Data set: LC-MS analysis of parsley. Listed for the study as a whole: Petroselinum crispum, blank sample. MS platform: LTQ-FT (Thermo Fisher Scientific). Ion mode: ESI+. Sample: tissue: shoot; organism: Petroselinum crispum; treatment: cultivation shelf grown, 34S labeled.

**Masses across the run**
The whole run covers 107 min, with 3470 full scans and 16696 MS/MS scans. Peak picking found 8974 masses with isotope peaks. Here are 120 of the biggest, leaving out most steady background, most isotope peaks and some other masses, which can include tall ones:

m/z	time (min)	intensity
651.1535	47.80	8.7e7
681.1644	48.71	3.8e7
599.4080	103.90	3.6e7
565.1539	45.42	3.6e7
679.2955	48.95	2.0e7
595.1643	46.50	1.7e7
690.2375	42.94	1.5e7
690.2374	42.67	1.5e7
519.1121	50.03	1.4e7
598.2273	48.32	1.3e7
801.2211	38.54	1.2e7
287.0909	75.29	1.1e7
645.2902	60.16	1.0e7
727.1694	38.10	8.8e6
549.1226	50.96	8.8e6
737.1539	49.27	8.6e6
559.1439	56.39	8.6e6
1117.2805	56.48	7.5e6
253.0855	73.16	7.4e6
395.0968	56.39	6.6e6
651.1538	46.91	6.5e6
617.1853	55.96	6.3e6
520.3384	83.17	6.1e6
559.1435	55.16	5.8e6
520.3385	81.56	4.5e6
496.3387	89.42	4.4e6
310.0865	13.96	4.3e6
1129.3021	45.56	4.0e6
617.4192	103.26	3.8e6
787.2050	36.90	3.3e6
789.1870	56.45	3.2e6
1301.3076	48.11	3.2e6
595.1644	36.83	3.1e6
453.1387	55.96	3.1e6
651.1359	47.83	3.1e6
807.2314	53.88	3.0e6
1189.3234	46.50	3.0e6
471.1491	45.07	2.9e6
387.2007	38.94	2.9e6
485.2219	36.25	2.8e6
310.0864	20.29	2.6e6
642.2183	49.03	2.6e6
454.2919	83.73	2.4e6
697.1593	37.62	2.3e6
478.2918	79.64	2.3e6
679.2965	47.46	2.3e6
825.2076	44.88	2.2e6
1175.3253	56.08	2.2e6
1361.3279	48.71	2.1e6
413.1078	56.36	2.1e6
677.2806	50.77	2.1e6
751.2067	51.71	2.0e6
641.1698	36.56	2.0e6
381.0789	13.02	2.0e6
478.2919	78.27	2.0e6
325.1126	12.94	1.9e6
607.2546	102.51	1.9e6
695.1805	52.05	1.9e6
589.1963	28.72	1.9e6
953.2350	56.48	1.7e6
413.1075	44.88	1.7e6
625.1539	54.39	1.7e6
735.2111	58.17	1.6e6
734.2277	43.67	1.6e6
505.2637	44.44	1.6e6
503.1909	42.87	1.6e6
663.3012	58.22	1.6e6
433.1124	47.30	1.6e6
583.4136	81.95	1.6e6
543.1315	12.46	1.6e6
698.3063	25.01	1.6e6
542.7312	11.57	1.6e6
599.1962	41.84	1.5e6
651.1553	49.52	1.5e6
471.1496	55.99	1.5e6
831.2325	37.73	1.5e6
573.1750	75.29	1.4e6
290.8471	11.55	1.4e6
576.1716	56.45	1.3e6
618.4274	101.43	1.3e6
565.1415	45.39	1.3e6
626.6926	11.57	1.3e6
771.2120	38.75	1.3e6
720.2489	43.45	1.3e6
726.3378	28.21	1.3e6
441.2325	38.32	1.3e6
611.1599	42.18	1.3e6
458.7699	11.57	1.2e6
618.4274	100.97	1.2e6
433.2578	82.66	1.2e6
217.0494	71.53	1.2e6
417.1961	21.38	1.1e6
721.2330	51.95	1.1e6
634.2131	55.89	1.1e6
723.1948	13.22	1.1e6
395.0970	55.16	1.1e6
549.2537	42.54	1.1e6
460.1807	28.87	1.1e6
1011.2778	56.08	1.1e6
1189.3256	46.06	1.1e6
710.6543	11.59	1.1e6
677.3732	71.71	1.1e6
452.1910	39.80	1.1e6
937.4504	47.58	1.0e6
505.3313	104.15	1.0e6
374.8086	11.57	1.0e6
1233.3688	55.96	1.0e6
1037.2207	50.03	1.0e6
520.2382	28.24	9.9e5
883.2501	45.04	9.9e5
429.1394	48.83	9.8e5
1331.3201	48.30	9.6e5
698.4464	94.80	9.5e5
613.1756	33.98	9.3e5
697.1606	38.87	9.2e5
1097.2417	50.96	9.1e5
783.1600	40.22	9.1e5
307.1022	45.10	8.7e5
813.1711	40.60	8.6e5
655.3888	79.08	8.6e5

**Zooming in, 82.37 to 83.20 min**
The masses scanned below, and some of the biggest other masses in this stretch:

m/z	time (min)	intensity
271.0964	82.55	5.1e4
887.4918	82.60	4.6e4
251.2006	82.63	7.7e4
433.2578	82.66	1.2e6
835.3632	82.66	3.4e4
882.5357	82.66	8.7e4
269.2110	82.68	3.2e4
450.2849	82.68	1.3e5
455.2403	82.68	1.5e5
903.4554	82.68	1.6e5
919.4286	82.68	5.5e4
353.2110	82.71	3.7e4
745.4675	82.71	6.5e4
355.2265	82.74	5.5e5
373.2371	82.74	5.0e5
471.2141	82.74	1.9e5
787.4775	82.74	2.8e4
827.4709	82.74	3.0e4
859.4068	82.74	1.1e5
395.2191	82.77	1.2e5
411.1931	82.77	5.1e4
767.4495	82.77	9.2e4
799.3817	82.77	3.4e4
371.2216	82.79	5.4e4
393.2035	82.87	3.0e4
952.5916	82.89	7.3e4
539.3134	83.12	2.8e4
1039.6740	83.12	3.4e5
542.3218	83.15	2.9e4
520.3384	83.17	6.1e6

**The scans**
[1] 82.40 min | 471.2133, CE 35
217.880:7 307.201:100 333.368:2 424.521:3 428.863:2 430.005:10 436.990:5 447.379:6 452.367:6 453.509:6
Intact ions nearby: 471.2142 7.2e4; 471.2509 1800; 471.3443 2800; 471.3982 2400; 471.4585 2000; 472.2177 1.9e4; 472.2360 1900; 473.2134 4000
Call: Best ion formula, uncertain: C25H36KO6+. This ion alone may not settle the call.

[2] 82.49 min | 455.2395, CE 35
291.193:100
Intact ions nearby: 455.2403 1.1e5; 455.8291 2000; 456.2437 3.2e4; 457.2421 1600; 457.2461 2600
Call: Elutes with scan 1, and together they fit one molecule, C25H36O6, as [M+K]+ there and [M+Na]+ here. So this ion is probably C25H36NaO6+.
Peaks:
  m/z 291.193 C16H28NaO3+

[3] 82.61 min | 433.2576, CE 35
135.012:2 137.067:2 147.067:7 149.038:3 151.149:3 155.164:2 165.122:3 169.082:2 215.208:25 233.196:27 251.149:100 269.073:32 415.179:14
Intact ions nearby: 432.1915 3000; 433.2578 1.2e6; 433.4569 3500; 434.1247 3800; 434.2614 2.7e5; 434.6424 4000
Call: This mass peaks at the same time as that of scan 1, and the two masses fit one molecule, C25H36O6, as [M+K]+ there and [M+H]+ here. That would make the ion C25H37O6+.
Peaks:
  m/z 251.149 C11H23O6+

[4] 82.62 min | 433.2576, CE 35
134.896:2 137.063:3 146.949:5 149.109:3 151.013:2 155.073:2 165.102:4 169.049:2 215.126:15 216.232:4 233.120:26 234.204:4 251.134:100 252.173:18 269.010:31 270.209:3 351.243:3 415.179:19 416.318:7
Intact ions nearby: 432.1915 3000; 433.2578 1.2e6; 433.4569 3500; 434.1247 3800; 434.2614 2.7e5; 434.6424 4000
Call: This mass peaks at the same time as that of scan 1, and together they fit one molecule, C25H36O6, as [M+K]+ there and [M+H]+ here. That would make the ion C25H37O6+.

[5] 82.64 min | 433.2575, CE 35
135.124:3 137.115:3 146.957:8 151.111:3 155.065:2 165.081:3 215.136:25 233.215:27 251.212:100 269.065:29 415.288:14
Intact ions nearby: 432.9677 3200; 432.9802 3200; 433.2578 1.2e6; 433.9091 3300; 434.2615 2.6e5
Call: This mass peaks at the same time as that of scan 1, and together they fit one molecule, C25H36O6, as [M+K]+ there and [M+H]+ here. The ion is then C25H37O6+.

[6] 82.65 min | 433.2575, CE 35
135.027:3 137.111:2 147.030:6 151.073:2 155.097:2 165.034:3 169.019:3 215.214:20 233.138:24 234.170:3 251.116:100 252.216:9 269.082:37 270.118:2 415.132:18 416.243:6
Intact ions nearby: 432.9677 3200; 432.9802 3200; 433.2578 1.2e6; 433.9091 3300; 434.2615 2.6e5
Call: This mass peaks at the same time as that of scan 1, and the two masses fit one molecule, C25H36O6, as [M+K]+ there and [M+H]+ here. So this ion is probably C25H37O6+.

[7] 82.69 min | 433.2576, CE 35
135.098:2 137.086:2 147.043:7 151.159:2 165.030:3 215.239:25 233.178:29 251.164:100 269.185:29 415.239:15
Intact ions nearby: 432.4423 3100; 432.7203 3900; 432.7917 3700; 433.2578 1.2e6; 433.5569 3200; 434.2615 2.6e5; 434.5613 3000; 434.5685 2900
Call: This mass peaks at the same time as that of scan 1, and the two masses fit one molecule, C25H36O6, as [M+K]+ there and [M+H]+ here. From this scan alone: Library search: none. Candidate ion formulas, none certain: C19H38N4O5P+, score 0.42.

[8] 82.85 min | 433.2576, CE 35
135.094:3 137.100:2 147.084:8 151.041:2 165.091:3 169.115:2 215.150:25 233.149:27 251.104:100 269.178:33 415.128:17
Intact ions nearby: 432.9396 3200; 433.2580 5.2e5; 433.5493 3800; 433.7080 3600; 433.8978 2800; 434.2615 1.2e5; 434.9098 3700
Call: This mass peaks at the same time as that of scan 1, and the two masses fit one molecule, C25H36O6, as [M+K]+ there and [M+H]+ here. From this scan alone: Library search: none. Candidate ion formulas, none certain: C19H38N4O5P+, score 0.38.

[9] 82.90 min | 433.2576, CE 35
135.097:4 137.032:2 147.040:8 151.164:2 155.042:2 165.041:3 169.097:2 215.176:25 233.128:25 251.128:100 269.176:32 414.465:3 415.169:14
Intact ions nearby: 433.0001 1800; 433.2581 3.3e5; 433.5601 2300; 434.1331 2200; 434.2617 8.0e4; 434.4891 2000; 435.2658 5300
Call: This mass peaks at the same time as that of scan 1, and together they fit one molecule, C25H36O6, as [M+K]+ there and [M+H]+ here. Without that clue: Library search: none. Candidate ion formulas, none certain: C19H38N4O5P+, score 0.33.

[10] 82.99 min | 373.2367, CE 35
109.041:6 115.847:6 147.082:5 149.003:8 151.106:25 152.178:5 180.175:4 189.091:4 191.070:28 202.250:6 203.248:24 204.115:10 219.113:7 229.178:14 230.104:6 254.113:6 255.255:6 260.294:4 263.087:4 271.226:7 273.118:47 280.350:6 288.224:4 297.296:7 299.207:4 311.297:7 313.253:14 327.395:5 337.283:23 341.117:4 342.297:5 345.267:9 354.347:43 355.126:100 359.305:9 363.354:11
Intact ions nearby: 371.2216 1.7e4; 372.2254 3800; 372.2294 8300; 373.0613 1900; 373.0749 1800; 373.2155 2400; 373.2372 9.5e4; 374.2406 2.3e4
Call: Best ion formula, uncertain: C23H33O4+. Some main peaks are unassigned, so the spectrum may be mixed.

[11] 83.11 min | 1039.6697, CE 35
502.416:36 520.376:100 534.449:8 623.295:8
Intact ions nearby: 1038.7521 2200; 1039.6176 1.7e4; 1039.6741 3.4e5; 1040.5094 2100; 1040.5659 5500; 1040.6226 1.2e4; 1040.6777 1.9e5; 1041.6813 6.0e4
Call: Best ion formula, uncertain: C52H101N2O14P2+. This ion alone may not settle the call. Some main peaks are unassigned, so the spectrum may be mixed.

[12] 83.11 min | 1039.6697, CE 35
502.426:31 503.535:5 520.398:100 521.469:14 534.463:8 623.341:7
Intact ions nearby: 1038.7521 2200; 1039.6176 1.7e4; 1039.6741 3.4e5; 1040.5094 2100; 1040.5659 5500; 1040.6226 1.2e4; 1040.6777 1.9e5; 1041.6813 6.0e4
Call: Best ion formula, uncertain: C52H101N2O14P2+. This ion alone may not settle the call. Some main peaks are unassigned, so the spectrum may be mixed.

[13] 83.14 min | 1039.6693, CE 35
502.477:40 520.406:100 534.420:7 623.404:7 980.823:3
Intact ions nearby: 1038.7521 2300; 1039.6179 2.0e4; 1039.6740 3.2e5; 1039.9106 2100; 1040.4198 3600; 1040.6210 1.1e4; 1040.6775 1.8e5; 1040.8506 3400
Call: Best ion formula, uncertain: C52H101N2O14P2+. This ion alone may not settle the call. Some main peaks are unassigned, so the spectrum may be mixed.

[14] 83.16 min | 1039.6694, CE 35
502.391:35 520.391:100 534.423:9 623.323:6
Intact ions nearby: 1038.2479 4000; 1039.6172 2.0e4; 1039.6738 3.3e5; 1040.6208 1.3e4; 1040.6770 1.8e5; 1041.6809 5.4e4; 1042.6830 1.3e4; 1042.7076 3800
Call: Best ion formula, uncertain: C52H101N2O14P2+. This ion alone may not settle the call. Some main peaks are unassigned, so the spectrum may be mixed.

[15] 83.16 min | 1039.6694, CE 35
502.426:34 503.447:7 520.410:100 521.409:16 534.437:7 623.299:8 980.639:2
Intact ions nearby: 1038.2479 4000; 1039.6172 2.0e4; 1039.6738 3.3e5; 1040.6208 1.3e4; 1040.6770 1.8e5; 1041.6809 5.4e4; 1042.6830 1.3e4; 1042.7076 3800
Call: Best ion formula, uncertain: C52H101N2O14P2+. This ion alone may not settle the call. Some main peaks are unassigned, so the spectrum may be mixed.

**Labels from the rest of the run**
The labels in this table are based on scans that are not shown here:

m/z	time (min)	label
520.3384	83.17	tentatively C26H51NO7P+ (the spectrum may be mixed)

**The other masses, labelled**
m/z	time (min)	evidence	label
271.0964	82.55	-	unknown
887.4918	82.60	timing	probably [2M+Na]+ of the molecule that gives 433.2578 (tentatively C25H36O6)
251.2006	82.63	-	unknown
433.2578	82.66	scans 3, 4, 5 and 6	tentatively C25H37O6+, which with 455.2403, 450.2849, 471.2141, 887.4918 and 882.5357 fits [M+H]+ of C25H36O6
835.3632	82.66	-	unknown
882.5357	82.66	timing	probably [2M+NH4]+ of the molecule that gives 433.2578 (tentatively C25H36O6)
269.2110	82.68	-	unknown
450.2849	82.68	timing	probably [M+NH4]+ of the molecule that gives 433.2578 (tentatively C25H36O6)
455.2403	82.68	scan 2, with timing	probably [M+Na]+ of the molecule that gives 433.2578 (tentatively C25H36O6)
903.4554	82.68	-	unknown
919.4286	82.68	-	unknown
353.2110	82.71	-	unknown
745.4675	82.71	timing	probably [2M+H]+ of the molecule that gives 373.2371 (tentatively C23H32O4)
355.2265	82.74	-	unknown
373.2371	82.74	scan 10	tentatively C23H33O4+ (the spectrum may be mixed), which with 395.2191, 411.1931, 745.4675 and 767.4495 fits [M+H]+ of C23H32O4
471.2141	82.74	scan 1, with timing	probably [M+K]+ of the molecule that gives 433.2578 (tentatively C25H36O6)
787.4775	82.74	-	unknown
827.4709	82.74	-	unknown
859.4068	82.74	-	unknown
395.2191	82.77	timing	probably [M+Na]+ of the molecule that gives 373.2371 (tentatively C23H32O4)
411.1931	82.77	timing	probably [M+K]+ of the molecule that gives 373.2371 (tentatively C23H32O4)
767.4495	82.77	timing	probably [2M+Na]+ of the molecule that gives 373.2371 (tentatively C23H32O4)
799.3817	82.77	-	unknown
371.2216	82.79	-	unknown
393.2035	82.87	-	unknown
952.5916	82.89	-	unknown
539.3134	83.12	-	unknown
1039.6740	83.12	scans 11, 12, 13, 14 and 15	tentatively C52H101N2O14P2+ (the spectrum may be mixed)
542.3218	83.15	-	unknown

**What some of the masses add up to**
- At 82.66 min, 6 masses probably come from one molecule, C25H36O6: 433.2578 [M+H]+, 455.2403 [M+Na]+, 450.2849 [M+NH4]+, 471.2141 [M+K]+, 887.4918 [2M+Na]+ and 882.5357 [2M+NH4]+.
- At 82.74 min, 5 masses probably come from one molecule, C23H32O4: 373.2371 [M+H]+, 395.2191 [M+Na]+, 411.1931 [M+K]+, 745.4675 [2M+H]+ and 767.4495 [2M+Na]+.